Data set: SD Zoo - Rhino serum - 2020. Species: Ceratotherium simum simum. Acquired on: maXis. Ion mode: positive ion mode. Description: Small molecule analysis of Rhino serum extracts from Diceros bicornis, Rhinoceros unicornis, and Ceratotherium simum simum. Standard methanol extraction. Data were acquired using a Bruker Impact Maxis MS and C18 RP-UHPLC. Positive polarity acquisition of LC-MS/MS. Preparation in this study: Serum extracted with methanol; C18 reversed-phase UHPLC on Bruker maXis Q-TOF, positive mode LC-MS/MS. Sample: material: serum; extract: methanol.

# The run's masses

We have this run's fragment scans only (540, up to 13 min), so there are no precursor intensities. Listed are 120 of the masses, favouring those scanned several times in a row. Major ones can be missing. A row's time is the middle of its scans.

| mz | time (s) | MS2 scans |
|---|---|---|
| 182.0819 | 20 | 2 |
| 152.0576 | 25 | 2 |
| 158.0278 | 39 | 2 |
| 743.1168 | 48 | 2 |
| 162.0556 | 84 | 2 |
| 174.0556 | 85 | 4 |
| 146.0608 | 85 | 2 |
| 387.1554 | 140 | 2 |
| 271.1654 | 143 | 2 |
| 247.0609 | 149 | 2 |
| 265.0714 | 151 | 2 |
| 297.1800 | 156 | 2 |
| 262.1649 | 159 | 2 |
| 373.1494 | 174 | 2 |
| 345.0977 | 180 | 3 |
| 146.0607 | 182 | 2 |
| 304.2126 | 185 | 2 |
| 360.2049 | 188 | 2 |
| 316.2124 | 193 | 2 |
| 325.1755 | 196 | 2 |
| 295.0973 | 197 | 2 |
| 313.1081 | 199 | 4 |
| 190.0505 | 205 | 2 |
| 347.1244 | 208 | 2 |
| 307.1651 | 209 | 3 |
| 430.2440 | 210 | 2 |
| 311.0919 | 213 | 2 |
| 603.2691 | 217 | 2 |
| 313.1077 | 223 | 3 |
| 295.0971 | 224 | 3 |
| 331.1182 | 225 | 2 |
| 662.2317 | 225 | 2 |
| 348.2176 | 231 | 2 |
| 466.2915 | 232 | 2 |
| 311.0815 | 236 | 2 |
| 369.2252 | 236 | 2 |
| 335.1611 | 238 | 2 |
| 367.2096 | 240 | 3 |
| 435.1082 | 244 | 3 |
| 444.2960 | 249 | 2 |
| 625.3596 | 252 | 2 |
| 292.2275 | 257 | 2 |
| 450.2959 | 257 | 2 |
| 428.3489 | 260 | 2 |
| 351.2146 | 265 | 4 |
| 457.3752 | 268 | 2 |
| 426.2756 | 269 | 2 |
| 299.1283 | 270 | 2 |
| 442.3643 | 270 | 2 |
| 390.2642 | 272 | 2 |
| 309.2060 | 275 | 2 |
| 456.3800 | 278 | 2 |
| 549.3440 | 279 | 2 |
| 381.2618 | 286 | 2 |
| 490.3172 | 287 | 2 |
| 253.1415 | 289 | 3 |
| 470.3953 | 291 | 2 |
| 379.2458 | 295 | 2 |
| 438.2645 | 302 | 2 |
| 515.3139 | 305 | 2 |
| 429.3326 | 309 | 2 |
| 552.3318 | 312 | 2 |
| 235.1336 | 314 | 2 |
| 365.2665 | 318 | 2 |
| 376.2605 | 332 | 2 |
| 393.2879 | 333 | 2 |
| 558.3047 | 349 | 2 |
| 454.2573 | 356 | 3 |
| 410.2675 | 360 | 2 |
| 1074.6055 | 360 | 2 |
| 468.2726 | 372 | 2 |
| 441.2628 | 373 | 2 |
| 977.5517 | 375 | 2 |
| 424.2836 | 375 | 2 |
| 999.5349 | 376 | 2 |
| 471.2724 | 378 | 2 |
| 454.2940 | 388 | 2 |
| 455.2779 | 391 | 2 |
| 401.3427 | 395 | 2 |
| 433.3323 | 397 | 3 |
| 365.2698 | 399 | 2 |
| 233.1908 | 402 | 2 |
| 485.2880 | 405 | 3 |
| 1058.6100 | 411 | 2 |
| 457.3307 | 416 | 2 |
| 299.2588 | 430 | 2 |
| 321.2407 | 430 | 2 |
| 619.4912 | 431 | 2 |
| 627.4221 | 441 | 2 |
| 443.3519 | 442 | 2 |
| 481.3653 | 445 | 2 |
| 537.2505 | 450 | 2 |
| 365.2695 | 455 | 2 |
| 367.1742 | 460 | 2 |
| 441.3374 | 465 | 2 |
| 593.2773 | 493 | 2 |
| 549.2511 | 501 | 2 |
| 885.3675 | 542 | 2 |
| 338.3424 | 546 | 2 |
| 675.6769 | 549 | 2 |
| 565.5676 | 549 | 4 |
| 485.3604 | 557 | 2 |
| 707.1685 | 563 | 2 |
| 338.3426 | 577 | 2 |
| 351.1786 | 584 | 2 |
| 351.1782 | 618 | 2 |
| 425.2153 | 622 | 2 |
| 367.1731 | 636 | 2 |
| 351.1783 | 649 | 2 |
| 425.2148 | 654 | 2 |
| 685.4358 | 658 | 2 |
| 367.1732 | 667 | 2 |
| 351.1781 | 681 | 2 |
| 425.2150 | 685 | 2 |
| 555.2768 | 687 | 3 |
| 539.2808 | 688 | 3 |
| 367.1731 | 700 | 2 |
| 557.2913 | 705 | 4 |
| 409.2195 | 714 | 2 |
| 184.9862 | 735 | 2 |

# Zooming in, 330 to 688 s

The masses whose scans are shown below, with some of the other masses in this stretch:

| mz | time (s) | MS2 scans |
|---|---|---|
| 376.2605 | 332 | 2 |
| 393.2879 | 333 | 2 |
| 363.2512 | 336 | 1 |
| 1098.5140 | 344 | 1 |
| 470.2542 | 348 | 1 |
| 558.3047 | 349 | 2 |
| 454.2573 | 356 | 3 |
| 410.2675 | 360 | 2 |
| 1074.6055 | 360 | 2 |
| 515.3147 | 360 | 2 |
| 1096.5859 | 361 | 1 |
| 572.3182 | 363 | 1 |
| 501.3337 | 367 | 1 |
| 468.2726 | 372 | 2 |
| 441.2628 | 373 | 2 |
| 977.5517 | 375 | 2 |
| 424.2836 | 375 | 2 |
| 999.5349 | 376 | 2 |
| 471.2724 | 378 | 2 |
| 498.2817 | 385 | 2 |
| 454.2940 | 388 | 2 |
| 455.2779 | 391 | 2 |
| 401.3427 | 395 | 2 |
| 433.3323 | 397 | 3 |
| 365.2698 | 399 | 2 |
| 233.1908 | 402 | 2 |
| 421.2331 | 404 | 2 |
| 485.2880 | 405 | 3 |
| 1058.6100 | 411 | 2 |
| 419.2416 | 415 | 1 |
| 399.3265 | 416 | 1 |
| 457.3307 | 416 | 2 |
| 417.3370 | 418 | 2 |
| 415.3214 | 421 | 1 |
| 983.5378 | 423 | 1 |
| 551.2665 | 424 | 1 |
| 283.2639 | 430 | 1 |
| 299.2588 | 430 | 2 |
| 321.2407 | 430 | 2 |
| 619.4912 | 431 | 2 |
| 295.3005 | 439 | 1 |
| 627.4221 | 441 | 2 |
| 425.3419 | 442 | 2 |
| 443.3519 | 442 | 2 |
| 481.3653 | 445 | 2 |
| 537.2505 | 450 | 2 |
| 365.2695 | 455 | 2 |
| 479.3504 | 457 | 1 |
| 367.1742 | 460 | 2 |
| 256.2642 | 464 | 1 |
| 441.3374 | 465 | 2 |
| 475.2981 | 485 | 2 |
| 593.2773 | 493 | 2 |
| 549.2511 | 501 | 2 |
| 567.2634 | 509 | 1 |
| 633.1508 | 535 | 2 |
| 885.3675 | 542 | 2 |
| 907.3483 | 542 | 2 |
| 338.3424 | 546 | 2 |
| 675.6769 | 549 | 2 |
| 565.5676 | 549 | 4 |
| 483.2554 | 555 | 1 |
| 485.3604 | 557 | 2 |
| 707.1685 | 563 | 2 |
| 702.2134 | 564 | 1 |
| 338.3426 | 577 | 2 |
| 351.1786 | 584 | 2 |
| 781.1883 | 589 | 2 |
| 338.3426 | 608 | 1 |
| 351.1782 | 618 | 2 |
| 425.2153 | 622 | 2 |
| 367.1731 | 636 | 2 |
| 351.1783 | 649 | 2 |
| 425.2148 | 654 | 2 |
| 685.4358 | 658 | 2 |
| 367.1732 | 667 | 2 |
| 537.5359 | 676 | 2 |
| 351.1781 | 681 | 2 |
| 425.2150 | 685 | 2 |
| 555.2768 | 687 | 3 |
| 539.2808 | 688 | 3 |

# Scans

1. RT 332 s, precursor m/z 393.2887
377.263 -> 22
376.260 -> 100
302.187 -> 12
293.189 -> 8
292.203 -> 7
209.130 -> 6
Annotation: Tentatively CC(C)(C)C(=O)Nc1cc(NC(=O)C(C)(C)C)cc(NC(=O)C(C)(C)C)c1 (C21H33N3O3, [M+NH4]+). (p = 0.67). Likely class: Benzene and substituted derivatives.
Ranked candidates for C21H33N3O3 [M+NH4]+: CC(C)(C)C(=O)Nc1cc(NC(=O)C(C)(C)C)cc(NC(=O)C(C)(C)C)c1 (67%); N-[3,5-bis(2-methylbutanoylamino)phenyl]-2-methylbutanamide, CCC(C)C(=O)Nc1cc(NC(=O)C(C)CC)cc(NC(=O)C(C)CC)c1 (5%); something else (28%)
Peaks: 209.130: C11H17N2O2+; 292.203: C16H26N3O2+; 293.189: C16H25N2O3+; 302.187: C19H26O3+•; 376.260: C21H34N3O3+

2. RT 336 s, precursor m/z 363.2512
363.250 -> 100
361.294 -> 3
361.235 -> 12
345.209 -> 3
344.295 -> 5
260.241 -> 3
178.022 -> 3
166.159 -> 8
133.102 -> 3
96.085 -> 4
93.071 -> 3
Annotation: Fragments with one fitting formula: 166.159 C11H20N+, 133.102 C10H13+, 93.071 C7H9+.

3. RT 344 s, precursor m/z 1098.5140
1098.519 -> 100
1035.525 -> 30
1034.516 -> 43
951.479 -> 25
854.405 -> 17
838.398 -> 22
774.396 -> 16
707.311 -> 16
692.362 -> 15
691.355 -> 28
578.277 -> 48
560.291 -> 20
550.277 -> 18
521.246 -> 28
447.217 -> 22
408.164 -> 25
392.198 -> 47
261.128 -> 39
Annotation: The ion is C56H76N9O10S2+. (p = 0.92) Likely class: Carboxylic acids and derivatives.

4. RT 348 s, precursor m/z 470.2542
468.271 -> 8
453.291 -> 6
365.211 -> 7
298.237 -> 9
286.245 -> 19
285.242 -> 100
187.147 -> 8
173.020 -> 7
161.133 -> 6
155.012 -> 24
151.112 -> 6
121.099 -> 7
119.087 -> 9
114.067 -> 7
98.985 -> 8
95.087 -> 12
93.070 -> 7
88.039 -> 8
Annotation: Tentative composition C20H41NO9P+.

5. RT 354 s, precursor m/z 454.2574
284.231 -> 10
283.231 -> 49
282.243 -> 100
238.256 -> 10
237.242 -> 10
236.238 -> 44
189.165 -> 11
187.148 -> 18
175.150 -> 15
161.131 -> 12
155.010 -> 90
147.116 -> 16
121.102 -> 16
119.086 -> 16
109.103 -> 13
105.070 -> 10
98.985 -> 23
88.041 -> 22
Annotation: A weak lead: LPS O-14:1, C20H40NO8P, [M+H]+. (p = 0.69).
Peaks: 98.985: H4O4P+; 105.070: C8H9+; 109.103: C8H13+; 119.086: C9H11+; 121.102: C9H13+; 155.010: C3H8O5P+; 175.150: C13H19+; 187.148: C14H19+; 189.165: C14H21+; 236.238: C16H30N+; 282.243: C17H32NO2+

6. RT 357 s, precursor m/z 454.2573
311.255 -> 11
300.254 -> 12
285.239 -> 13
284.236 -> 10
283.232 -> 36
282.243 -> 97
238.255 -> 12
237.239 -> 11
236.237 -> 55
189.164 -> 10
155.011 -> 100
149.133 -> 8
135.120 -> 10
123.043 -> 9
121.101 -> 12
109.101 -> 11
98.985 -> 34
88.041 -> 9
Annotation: A weak lead: LPS O-14:1, C20H40NO8P, [M+H]+. (p = 0.68).
Peaks: 98.985: H4O4P+; 109.101: C8H13+; 149.133: C11H17+; 155.011: C3H8O5P+; 189.164: C14H21+; 236.237: C16H30N+; 238.255: C16H32N+; 282.243: C17H32NO2+; 300.254: C17H34NO3+

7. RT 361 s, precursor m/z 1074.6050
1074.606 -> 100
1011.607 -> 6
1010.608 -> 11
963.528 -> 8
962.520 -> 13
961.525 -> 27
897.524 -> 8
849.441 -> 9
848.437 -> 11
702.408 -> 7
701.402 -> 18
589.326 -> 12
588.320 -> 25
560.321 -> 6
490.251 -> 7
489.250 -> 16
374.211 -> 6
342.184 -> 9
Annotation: Tentatively CCC(C)C1N=C(O)C(CC(C)C)N=C(O)C(CC[S+](C)[O-])N=C(O)C(C(C)CC)N=C(O)C(C(C)C)N=C(O)C(Cc2ccccc2)N=C(O)C(Cc2ccccc2)N=C(O)C2CCCN2C(=O)C2CCCN2C1=O or a related isomer (C56H83N9O10S, [M+H]+). (p = 0.51). Likely class: Carboxylic acids and derivatives.
Ranked candidates for C56H83N9O10S [M+H]+: CCC(C)C1N=C(O)C(CC(C)C)N=C(O)C(CC[S+](C)[O-])N=C(O)C(C(C)CC)N=C(O)C(C(C)C)N=C(O)C(Cc2ccccc2)N=C(O)C(Cc2ccccc2)N=C(O)C2CCCN2C(=O)C2CCCN2C1=O (39%); Cyclolinopeptide C, CCC(C)C1NC(=O)C(CC[S+](C)[O-])NC(=O)C(C(C)CC)NC(=O)C(C(C)C)NC(=O)C(Cc2ccccc2)NC(=O)C(Cc2ccccc2)NC(=O)C2CCCN2C(=O)C2CCCN2C(=O)C(C(C)CC)NC1=O (12%); something else (49%)

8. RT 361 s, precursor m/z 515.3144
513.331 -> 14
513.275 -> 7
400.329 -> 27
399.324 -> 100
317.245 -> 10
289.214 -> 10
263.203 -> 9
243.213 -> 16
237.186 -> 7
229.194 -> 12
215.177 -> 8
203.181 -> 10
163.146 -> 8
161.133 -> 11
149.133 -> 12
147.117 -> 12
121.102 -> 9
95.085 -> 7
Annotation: Formula candidates: C26H47N2O6S+ 0.12. Fragments with one fitting formula: 161.133 C12H17+, 149.133 C11H17+, 147.117 C11H15+, 121.102 C9H13+, 95.085 C7H11+.

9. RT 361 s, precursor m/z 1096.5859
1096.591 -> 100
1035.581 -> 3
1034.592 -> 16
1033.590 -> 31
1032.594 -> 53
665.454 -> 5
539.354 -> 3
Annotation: Appears at about the same time as scan 7, and the two masses fit one molecule, C56H83N9O10S, as [M+H]+ there and [M+Na]+ here. Tentatively CCC(C)C1N=C(O)C(CC(C)C)N=C(O)C(CC[S+](C)[O-])N=C(O)C(C(C)CC)N=C(O)C(C(C)C)N=C(O)C(Cc2ccccc2)N=C(O)C(Cc2ccccc2)N=C(O)C2CCCN2C(=O)C2CCCN2C1=O or a related isomer (C56H83N9O10S, [M+Na]+). (p = 0.51). Likely class: Carboxylic acids and derivatives.
Ranked candidates for C56H83N9O10S [M+Na]+: CCC(C)C1N=C(O)C(CC(C)C)N=C(O)C(CC[S+](C)[O-])N=C(O)C(C(C)CC)N=C(O)C(C(C)C)N=C(O)C(Cc2ccccc2)N=C(O)C(Cc2ccccc2)N=C(O)C2CCCN2C(=O)C2CCCN2C1=O (26%); Cyclolinopeptide C, CCC(C)C1NC(=O)C(CC[S+](C)[O-])NC(=O)C(C(C)CC)NC(=O)C(C(C)C)NC(=O)C(Cc2ccccc2)NC(=O)C(Cc2ccccc2)NC(=O)C2CCCN2C(=O)C2CCCN2C(=O)C(C(C)CC)NC1=O (14%); something else (60%)

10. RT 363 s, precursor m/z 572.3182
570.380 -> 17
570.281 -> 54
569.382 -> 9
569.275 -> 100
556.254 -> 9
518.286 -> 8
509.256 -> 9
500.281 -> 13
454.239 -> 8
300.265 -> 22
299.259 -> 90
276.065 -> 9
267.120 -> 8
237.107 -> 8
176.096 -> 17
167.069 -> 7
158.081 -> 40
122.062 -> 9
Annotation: Fragments with one fitting formula: 122.062 C7H8NO+.

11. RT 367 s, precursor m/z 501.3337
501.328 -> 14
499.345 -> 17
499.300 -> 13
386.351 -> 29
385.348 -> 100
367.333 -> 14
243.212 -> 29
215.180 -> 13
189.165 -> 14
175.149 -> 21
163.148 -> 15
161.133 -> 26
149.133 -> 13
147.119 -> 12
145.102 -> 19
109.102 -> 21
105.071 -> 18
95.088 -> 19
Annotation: Tentative composition C27H50O6P+. A better scan would help confirm this.

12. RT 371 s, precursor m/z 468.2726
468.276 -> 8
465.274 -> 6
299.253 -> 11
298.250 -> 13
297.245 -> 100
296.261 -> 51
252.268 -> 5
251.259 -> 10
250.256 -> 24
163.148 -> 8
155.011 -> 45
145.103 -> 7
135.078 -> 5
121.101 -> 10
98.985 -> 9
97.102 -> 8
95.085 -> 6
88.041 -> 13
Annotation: A weak lead: LPS O-15:1, C21H42NO8P, [M+H]+. (p = 0.77).
Peaks: 88.041: C3H6NO2+; 95.085: C7H11+; 97.102: C7H13+; 98.985: H4O4P+; 121.101: C9H13+; 145.103: C11H13+; 155.011: C3H8O5P+; 163.148: C12H19+; 250.256: C17H32N+; 252.268: C17H34N+; 296.261: C18H34NO2+; 297.245: C18H33O3+; 468.276: C21H43NO8P+ precursor

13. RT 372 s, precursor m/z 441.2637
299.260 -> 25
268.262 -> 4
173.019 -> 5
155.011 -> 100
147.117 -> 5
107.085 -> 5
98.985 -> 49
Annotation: A weak lead: LPG O-14:1, C20H41O8P, [M+H]+. (p = 0.50).
Peaks: 98.985: H4O4P+; 107.085: C8H11+; 147.117: C11H15+; 155.011: C3H8O5P+; 299.260: C18H35O3+

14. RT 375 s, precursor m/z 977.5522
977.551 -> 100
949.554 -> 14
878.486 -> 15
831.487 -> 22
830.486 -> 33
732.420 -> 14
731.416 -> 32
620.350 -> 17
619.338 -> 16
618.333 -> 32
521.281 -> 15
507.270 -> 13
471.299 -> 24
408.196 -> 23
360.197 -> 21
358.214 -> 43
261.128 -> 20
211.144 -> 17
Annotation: Tentatively Cyclolinopeptide E, CCC(C)C1NC(=O)C(Cc2ccccc2)NC(=O)C(C(C)CC)NC(=O)C2CCCN2C(=O)C(Cc2ccccc2)NC(=O)C(C(C)C)NC(=O)C(C(C)CC)NC(=O)C(CC[S+](C)[O-])NC1=O or a related isomer (C51H76N8O9S, [M+H]+). (p = 0.52).
Peaks: 878.486: C46H68N7O8S+; 977.551: C51H77N8O9S+ precursor

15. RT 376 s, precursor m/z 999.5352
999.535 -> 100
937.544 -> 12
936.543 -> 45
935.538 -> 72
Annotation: Comes out with scan 14, and together they fit one molecule, C51H76N8O9S, as [M+H]+ there and [M+Na]+ here. So this ion is probably C51H76N8NaO9S+.
Ranked candidates for C51H76N8O9S [M+Na]+: CCC(C)C1N=C(O)C(Cc2ccccc2)N=C(O)C(CC(C)C)N=C(O)C2CCCN2C(=O)C(Cc2ccccc2)N=C(O)C(C(C)C)N=C(O)C(CC(C)C)N=C(O)C(CC[S+](C)[O-])N=C1O (43%); Cyclolinopeptide E, CCC(C)C1NC(=O)C(Cc2ccccc2)NC(=O)C(C(C)CC)NC(=O)C2CCCN2C(=O)C(Cc2ccccc2)NC(=O)C(C(C)C)NC(=O)C(C(C)CC)NC(=O)C(CC[S+](C)[O-])NC1=O (10%); something else (47%)

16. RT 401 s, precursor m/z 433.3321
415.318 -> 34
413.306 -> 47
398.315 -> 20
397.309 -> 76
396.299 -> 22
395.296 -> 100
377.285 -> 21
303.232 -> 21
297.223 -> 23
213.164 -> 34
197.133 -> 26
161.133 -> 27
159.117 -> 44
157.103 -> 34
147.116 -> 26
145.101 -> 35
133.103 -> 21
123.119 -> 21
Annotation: The ion is C27H45O4+.

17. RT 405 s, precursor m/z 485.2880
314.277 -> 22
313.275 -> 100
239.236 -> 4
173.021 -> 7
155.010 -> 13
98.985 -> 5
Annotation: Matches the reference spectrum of LPG 16:0: C22H45O9P, ion [M+H]+. (lysophosphatidylglycerol).
Peaks: 155.010: C3H8O5P+; 173.021: C3H10O6P+; 313.275: C19H37O3+

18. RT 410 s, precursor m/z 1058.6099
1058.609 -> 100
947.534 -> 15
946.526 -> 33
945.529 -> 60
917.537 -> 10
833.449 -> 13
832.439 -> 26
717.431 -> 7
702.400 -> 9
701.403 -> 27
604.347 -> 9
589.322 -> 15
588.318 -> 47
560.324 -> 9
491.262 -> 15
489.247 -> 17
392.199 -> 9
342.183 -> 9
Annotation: Ion C56H84N9O9S+, likely [M+H]+ of C56H83N9O9S; structure open. (p = 0.89). Likely class: Carboxylic acids and derivatives.
Ranked candidates for C56H83N9O9S [M+H]+: Cyclolinopeptide B, CCC(C)C1NC(=O)C(C(C)C)NC(=O)C(Cc2ccccc2)NC(=O)C(Cc2ccccc2)NC(=O)C2CCCN2C(=O)C2CCCN2C(=O)C(C(C)CC)NC(=O)C(CC(C)C)NC(=O)C(CCSC)NC1=O (47%); CCC(C)C1NC(=O)C(CCSC)NC(=O)C(C(C)CC)NC(=O)C(C(C)C)NC(=O)C(Cc2ccccc2)NC(=O)C(Cc2ccccc2)NC(=O)C2CCCN2C(=O)C2CCCN2C(=O)C(C(C)CC)NC1=O (13%); something else (40%)

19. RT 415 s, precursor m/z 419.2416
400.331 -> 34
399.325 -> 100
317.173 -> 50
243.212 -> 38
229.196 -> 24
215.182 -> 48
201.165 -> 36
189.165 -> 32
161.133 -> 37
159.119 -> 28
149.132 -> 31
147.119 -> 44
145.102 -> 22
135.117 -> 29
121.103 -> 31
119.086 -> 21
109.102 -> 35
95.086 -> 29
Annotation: Precursor loses C6H8O6 to 243.212. Fragments with one fitting formula: 161.133 C12H17+, 159.119 C12H15+, 147.119 C11H15+, 145.102 C11H13+, 135.117 C10H15+, 121.103 C9H13+, 119.086 C9H11+, 109.102 C8H13+, 95.086 C7H11+.

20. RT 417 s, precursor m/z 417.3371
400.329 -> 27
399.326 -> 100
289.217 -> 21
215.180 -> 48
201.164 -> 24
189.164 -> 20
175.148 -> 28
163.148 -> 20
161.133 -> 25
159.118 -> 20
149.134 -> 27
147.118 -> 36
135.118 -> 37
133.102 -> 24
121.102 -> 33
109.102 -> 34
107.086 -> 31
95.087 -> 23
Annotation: The ion is C27H45O3+. (p = 1.00). Likely class: Steroids and steroid derivatives.
Peaks: 107.086: C8H11+; 109.102: C8H13+; 121.102: C9H13+; 133.102: C10H13+; 135.118: C10H15+; 147.118: C11H15+; 149.134: C11H17+; 159.118: C12H15+; 161.133: C12H17+; 163.148: C12H19+; 175.148: C13H19+; 189.164: C14H21+; 201.164: C15H21+; 215.180: C16H23+; 289.217: C19H29O2+; 399.326: C27H43O2+

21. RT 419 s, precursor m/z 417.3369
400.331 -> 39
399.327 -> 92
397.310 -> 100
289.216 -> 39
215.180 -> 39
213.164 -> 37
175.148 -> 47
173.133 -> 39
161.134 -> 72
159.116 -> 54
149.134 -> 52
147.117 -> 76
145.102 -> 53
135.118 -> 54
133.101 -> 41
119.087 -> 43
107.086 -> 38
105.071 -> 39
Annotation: The ion is C27H45O3+. (p = 1.00). Likely class: Steroids and steroid derivatives.
Ranked candidates: 3beta,7beta-Dihydroxy-5beta-cholestan-26-oic acid, CC(CCCC(C)C1CCC2C3C(O)CC4CC(O)CCC4(C)C3CCC12C)C(=O)O as [M+H-H2O]+ (15%); 3beta,12alpha-Dihydroxy-5beta-cholestan-26-oic acid, CC(CCCC(C)C1CCC2C3CCC4CC(O)CCC4(C)C3CC(O)C12C)C(=O)O as [M+H-H2O]+ (5%); 3-hydroxy-5-cholestenoic acid, CC(CCCC(C)C1CCC2C3CC=C4CC(O)CCC4(C)C3CCC12C)C(=O)O as [M+H]+ (4%); something else (76%)
Peaks: 105.071: C8H9+; 107.086: C8H11+; 119.087: C9H11+; 133.101: C10H13+; 135.118: C10H15+; 145.102: C11H13+; 147.117: C11H15+; 149.134: C11H17+; 161.134: C12H17+; 173.133: C13H17+; 175.148: C13H19+; 213.164: C16H21+; 215.180: C16H23+; 289.216: C19H29O2+; 399.327: C27H43O2+

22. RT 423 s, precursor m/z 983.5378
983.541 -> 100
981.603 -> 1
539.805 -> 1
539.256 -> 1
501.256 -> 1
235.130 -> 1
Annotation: Tentative composition C52H80NaO16+.

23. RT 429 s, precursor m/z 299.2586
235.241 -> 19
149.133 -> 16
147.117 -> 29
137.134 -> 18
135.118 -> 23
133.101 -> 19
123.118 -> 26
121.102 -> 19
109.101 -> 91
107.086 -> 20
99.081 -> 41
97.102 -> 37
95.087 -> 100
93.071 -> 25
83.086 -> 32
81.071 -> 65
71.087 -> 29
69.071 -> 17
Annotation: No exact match. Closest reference: FA 18:2 ([M+H]+ 281.2475), shifted by +18.0106 (+H2O). Ion formula C18H35O3+. Reads as water added: a hydrated form, or a less dehydrated ion of the same compound. Treat the relationship as a lead only.
Peaks: 69.071: C5H9+; 81.071: C6H9+; 83.086: C6H11+; 93.071: C7H9+; 95.087: C7H11+; 97.102: C7H13+; 99.081: C6H11O+; 107.086: C8H11+; 109.101: C8H13+; 121.102: C9H13+; 123.118: C9H15+; 135.118: C10H15+; 137.134: C10H17+; 147.117: C11H15+; 149.133: C11H17+

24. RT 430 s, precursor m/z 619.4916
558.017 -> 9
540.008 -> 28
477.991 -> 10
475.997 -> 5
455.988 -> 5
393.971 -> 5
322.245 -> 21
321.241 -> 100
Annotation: The ion is C36H68NaO6+. (p = 0.90).
Peaks: 321.241: C18H34NaO3+

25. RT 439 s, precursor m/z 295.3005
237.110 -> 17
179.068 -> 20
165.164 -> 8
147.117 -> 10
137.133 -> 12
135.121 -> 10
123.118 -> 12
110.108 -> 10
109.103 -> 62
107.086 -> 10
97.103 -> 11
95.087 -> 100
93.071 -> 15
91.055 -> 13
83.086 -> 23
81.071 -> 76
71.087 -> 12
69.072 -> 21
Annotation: Formula candidates: C20H39O+ 0.85. Under C20H39O+: assigned ions: 165.164 C12H21+, 137.133 C10H17+, 123.118 C9H15+, 109.103 C8H13+, 107.086 C8H11+, 95.087 C7H11+, 93.071 C7H9+, 83.086 C6H11+, 81.071 C6H9+, 71.087 C5H11+.

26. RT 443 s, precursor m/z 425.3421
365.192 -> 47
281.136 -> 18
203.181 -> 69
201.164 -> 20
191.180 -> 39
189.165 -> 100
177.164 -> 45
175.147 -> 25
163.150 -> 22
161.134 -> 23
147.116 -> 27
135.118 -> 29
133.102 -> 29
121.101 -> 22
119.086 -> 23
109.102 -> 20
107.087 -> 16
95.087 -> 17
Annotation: The ion is C29H45O2+. (p = 1.00). Likely class: Prenol lipids.
Peaks: 95.087: C7H11+; 107.087: C8H11+; 109.102: C8H13+; 119.086: C9H11+; 121.101: C9H13+; 133.102: C10H13+; 135.118: C10H15+; 161.134: C12H17+; 163.150: C12H19+; 177.164: C13H21+; 189.165: C14H21+; 191.180: C14H23+; 201.164: C15H21+; 203.181: C15H23+

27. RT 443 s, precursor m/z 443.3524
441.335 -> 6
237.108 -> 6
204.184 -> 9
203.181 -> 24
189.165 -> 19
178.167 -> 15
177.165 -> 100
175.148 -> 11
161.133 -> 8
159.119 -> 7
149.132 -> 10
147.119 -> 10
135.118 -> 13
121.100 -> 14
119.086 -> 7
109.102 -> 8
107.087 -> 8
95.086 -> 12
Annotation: Ion C29H47O3+, likely [M+H]+ of C29H46O3; structure open. (p = 0.84). Likely class: Prenol lipids.
Peaks: 95.086: C7H11+; 107.087: C8H11+; 109.102: C8H13+; 119.086: C9H11+; 135.118: C10H15+; 159.119: C12H15+; 161.133: C12H17+; 175.148: C13H19+; 177.165: C13H21+; 189.165: C14H21+; 203.181: C15H23+

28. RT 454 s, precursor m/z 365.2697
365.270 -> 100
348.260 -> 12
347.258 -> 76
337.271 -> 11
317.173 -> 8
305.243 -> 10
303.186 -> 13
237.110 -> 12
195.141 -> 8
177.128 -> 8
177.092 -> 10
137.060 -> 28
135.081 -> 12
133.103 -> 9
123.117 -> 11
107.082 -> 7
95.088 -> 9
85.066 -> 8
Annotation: The ion is C22H37O4+. (p = 0.96).
Peaks: 85.066: C5H9O+; 123.117: C9H15+; 133.103: C10H13+; 135.081: C9H11O+; 137.060: C8H9O2+; 177.092: C11H13O2+; 177.128: C12H17O+; 347.258: C22H35O3+; 365.270: C22H37O4+ precursor

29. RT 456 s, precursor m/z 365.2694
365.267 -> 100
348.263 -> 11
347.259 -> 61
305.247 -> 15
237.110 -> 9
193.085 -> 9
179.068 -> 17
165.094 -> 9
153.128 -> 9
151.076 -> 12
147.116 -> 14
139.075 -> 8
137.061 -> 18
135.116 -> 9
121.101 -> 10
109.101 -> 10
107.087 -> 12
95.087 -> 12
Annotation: Formula candidates: C22H37O4+ 0.93. Under C22H37O4+: assigned product ions: 347.259 C22H35O3+, 305.247 C20H33O2+, 153.128 C10H17O+, 151.076 C9H11O2+, 137.061 C8H9O2+, 135.116 C10H15+, 121.101 C9H13+, 109.101 C8H13+, 107.087 C8H11+, 95.087 C7H11+. Precursor loses H2O to 347.259.

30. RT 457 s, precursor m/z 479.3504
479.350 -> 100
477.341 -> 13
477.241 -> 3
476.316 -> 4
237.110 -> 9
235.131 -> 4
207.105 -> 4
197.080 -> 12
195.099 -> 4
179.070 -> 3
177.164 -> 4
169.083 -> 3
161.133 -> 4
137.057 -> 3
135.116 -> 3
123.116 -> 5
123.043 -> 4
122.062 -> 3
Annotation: Fragments with one fitting formula: 161.133 C12H17+, 122.062 C7H8NO+.

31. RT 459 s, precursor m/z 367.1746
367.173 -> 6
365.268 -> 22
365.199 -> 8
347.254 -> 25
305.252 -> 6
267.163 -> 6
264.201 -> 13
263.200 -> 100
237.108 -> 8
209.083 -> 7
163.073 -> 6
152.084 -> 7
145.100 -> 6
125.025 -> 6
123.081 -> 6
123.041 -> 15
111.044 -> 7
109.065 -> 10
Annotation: Tentative composition C17H28NaO7+. The call may need more than this one scan. (p = 0.64).
Peaks: 109.065: C7H9O+; 111.044: C6H7O2+; 123.081: C8H11O+; 209.083: C11H13O4+; 367.173: C17H28NaO7+ precursor

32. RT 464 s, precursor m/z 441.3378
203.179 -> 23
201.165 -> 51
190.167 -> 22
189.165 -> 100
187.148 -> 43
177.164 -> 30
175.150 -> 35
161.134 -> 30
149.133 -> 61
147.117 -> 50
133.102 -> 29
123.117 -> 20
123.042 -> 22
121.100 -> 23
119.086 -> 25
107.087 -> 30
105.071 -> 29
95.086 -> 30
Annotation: The ion is C29H45O3+. (p = 1.00).
Peaks: 95.086: C7H11+; 105.071: C8H9+; 107.087: C8H11+; 119.086: C9H11+; 123.117: C9H15+; 133.102: C10H13+; 147.117: C11H15+; 149.133: C11H17+; 161.134: C12H17+; 175.150: C13H19+; 177.164: C13H21+; 187.148: C14H19+; 189.165: C14H21+; 201.165: C15H21+

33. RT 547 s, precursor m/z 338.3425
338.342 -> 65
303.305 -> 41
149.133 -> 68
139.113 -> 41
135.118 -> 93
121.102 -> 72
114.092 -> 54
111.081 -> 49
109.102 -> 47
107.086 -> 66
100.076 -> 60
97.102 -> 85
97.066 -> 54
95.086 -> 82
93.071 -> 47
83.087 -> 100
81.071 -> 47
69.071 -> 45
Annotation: The ion is C22H44NO+. (p = 1.00). Likely class: Fatty Acyls.
Peaks: 81.071: C6H9+; 83.087: C6H11+; 93.071: C7H9+; 95.086: C7H11+; 97.066: C6H9O+; 97.102: C7H13+; 100.076: C5H10NO+; 107.086: C8H11+; 109.102: C8H13+; 111.081: C7H11O+; 114.092: C6H12NO+; 121.102: C9H13+; 135.118: C10H15+; 139.113: C9H15O+; 149.133: C11H17+; 303.305: C22H39+; 338.342: C22H44NO+ precursor

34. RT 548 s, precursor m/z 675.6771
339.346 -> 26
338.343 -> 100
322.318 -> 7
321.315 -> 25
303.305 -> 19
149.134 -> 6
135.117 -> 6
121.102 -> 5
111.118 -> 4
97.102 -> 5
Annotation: The ion is C44H87N2O2+. (p = 0.99).
Peaks: 97.102: C7H13+; 111.118: C8H15+; 121.102: C9H13+; 135.117: C10H15+; 149.134: C11H17+; 303.305: C22H39+; 321.315: C22H41O+; 338.343: C22H44NO+

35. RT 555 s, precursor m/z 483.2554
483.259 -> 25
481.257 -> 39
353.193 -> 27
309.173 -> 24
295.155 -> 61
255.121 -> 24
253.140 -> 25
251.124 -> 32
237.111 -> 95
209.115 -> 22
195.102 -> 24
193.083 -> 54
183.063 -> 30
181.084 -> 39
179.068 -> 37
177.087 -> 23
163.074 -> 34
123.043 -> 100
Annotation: Unknown.

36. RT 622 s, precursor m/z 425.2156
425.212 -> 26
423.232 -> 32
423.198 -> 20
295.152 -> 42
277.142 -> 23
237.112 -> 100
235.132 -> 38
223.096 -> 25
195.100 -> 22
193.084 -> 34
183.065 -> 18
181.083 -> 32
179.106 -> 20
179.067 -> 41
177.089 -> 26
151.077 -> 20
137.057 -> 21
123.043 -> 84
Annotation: Ion C20H34NaO8+, likely [M+Na]+ of C20H34O8; structure open. (p = 0.90).
Peaks: 123.043: C5H8NaO2+; 137.057: C6H10NaO2+; 151.077: C9H11O2+; 177.089: C9H14NaO2+; 179.106: C9H16NaO2+; 181.083: C8H14NaO3+; 183.065: C7H12NaO4+; 193.084: C9H14NaO3+; 195.100: C9H16NaO3+; 223.096: C10H16NaO4+; 235.132: C12H20NaO3+; 237.112: C11H18NaO4+; 277.142: C14H22NaO4+; 295.152: C14H24NaO5+; 425.212: C20H34NaO8+ precursor

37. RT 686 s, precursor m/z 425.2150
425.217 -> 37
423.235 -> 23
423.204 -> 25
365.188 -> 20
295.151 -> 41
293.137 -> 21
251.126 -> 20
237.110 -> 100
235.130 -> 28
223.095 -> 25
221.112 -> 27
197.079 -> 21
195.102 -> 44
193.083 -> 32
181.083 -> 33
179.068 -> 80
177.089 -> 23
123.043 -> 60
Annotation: Ion C20H34NaO8+, likely [M+Na]+ of C20H34O8; structure open. (p = 0.90).
Peaks: 123.043: C5H8NaO2+; 177.089: C9H14NaO2+; 179.068: C8H12NaO3+; 197.079: C8H14NaO4+; 223.095: C10H16NaO4+; 235.130: C12H20NaO3+; 237.110: C11H18NaO4+; 251.126: C12H20NaO4+; 293.137: C14H22NaO5+; 295.151: C14H24NaO5+; 425.217: C20H34NaO8+ precursor

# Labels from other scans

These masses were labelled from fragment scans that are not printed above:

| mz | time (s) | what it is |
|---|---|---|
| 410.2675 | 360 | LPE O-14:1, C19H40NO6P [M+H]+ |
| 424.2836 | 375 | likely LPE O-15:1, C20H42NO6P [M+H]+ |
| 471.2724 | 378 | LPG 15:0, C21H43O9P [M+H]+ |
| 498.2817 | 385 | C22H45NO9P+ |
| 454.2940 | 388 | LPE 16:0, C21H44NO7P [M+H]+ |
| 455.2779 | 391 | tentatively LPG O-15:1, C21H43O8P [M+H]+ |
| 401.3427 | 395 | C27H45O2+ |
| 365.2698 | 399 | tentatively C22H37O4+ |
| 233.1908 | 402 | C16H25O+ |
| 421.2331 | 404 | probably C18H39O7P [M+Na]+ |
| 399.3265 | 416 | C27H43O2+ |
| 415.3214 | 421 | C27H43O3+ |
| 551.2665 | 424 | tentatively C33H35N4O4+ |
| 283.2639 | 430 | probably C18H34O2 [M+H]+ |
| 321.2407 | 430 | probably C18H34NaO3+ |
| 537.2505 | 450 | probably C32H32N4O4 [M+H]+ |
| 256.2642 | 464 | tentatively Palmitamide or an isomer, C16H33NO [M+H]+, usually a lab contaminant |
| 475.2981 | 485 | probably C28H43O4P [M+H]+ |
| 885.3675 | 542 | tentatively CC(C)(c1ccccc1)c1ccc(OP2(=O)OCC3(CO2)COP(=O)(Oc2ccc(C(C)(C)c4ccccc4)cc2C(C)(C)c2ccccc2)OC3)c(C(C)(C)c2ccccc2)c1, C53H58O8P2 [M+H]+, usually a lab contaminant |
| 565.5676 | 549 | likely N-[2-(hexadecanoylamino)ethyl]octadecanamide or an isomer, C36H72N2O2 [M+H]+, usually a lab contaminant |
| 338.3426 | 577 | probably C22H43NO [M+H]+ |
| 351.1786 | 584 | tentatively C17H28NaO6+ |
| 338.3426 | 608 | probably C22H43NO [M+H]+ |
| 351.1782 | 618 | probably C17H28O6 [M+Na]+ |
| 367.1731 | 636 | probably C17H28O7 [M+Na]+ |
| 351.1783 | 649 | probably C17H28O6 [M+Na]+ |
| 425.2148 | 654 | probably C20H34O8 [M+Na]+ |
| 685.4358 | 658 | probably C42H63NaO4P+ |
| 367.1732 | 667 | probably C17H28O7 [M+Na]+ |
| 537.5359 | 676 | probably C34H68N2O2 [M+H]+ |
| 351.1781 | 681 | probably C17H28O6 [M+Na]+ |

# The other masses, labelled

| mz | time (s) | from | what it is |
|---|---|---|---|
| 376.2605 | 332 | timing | probably [M+H]+ of the molecule that gives 393.2879 (C21H33N3O3), usually a lab contaminant |
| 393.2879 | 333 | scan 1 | tentatively CC(C)(C)C(=O)Nc1cc(NC(=O)C(C)(C)C)cc(NC(=O)C(C)(C)C)c1, C21H33N3O3 [M+NH4]+, usually a lab contaminant |
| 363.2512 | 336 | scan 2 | no label |
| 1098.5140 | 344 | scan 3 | C56H76N9O10S2+ |
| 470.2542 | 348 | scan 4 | tentatively C20H41NO9P+ |
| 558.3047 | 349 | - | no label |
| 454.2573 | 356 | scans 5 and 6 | tentatively LPS O-14:1, C20H40NO8P [M+H]+ |
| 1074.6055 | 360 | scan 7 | tentatively CCC(C)C1N=C(O)C(CC(C)C)N=C(O)C(CC[S+](C)[O-])N=C(O)C(C(C)CC)N=C(O)C(C(C)C)N=C(O)C(Cc2ccccc2)N=C(O)C(Cc2ccccc2)N=C(O)C2CCCN2C(=O)C2CCCN2C1=O or an isomer, C56H83N9O10S [M+H]+ |
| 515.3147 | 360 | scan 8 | no label |
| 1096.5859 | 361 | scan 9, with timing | probably [M+Na]+ of the molecule that gives 1074.6055 (C56H83N9O10S) |
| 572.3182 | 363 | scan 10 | no label |
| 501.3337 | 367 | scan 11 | tentatively C27H50O6P+ |
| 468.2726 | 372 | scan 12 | tentatively LPS O-15:1, C21H42NO8P [M+H]+ |
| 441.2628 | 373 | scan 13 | tentatively LPG O-14:1, C20H41O8P [M+H]+ |
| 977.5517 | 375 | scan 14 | tentatively Cyclolinopeptide E or an isomer, C51H76N8O9S [M+H]+ |
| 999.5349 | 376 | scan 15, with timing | probably [M+Na]+ of the molecule that gives 977.5517 (tentatively Cyclolinopeptide E or an isomer) |
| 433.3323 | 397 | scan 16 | probably C27H45O4+ |
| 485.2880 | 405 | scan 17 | putatively LPG 16:0, C22H45O9P [M+H]+ |
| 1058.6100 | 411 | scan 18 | probably C56H83N9O9S [M+H]+ |
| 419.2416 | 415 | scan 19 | no label |
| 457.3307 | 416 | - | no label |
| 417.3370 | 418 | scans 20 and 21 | C27H45O3+ |
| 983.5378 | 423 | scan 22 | tentatively C52H80NaO16+ |
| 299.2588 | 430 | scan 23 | C18H35O3+ |
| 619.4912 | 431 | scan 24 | C36H68NaO6+ |
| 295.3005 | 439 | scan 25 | no label |
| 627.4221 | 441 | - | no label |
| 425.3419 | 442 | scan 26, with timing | probably [M+H-H2O]+ of the molecule that gives 443.3519 (C29H46O3) |
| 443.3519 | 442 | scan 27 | probably C29H46O3 [M+H]+ |
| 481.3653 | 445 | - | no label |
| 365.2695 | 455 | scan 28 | C22H37O4+ |
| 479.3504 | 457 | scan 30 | no label |
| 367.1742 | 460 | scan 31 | tentatively C17H28NaO7+ |
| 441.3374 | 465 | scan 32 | C29H45O3+ |
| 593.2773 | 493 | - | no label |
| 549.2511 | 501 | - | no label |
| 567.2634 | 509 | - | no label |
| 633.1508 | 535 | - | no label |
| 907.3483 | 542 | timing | probably [M+Na]+ of the molecule that gives 885.3675 (C53H58O8P2), usually a lab contaminant |
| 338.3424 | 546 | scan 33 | C22H44NO+ |
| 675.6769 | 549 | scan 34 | C44H87N2O2+ |
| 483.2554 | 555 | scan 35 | no label |
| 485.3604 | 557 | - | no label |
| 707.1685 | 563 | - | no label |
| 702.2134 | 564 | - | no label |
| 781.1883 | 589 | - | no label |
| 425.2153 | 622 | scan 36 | probably C20H34O8 [M+Na]+ |
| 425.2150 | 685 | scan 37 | probably C20H34O8 [M+Na]+ |
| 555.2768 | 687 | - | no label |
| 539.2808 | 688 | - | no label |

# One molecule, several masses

- At 333 s, 2 masses probably come from one molecule, tentatively CC(C)(C)C(=O)Nc1cc(NC(=O)C(C)(C)C)cc(NC(=O)C(C)(C)C)c1 (C21H33N3O3), usually a lab contaminant: 393.2879 [M+NH4]+ and 376.2605 [M+H]+.
- At 360 s, 2 masses probably come from one molecule, tentatively CCC(C)C1N=C(O)C(CC(C)C)N=C(O)C(CC[S+](C)[O-])N=C(O)C(C(C)CC)N=C(O)C(C(C)C)N=C(O)C(Cc2ccccc2)N=C(O)C(Cc2ccccc2)N=C(O)C2CCCN2C(=O)C2CCCN2C1=O or an isomer (C56H83N9O10S): 1074.6055 [M+H]+ and 1096.5859 [M+Na]+.
- At 375 s, 2 masses probably come from one molecule, tentatively Cyclolinopeptide E or an isomer (C51H76N8O9S): 977.5517 [M+H]+ and 999.5349 [M+Na]+.
- At 442 s, 2 masses probably come from one molecule, C29H46O3: 443.3519 [M+H]+ and 425.3419 [M+H-H2O]+.
- At 542 s, 2 masses probably come from one molecule, tentatively CC(C)(c1ccccc1)c1ccc(OP2(=O)OCC3(CO2)COP(=O)(Oc2ccc(C(C)(C)c4ccccc4)cc2C(C)(C)c2ccccc2)OC3)c(C(C)(C)c2ccccc2)c1 (C53H58O8P2), usually a lab contaminant: 885.3675 [M+H]+ and 907.3483 [M+Na]+.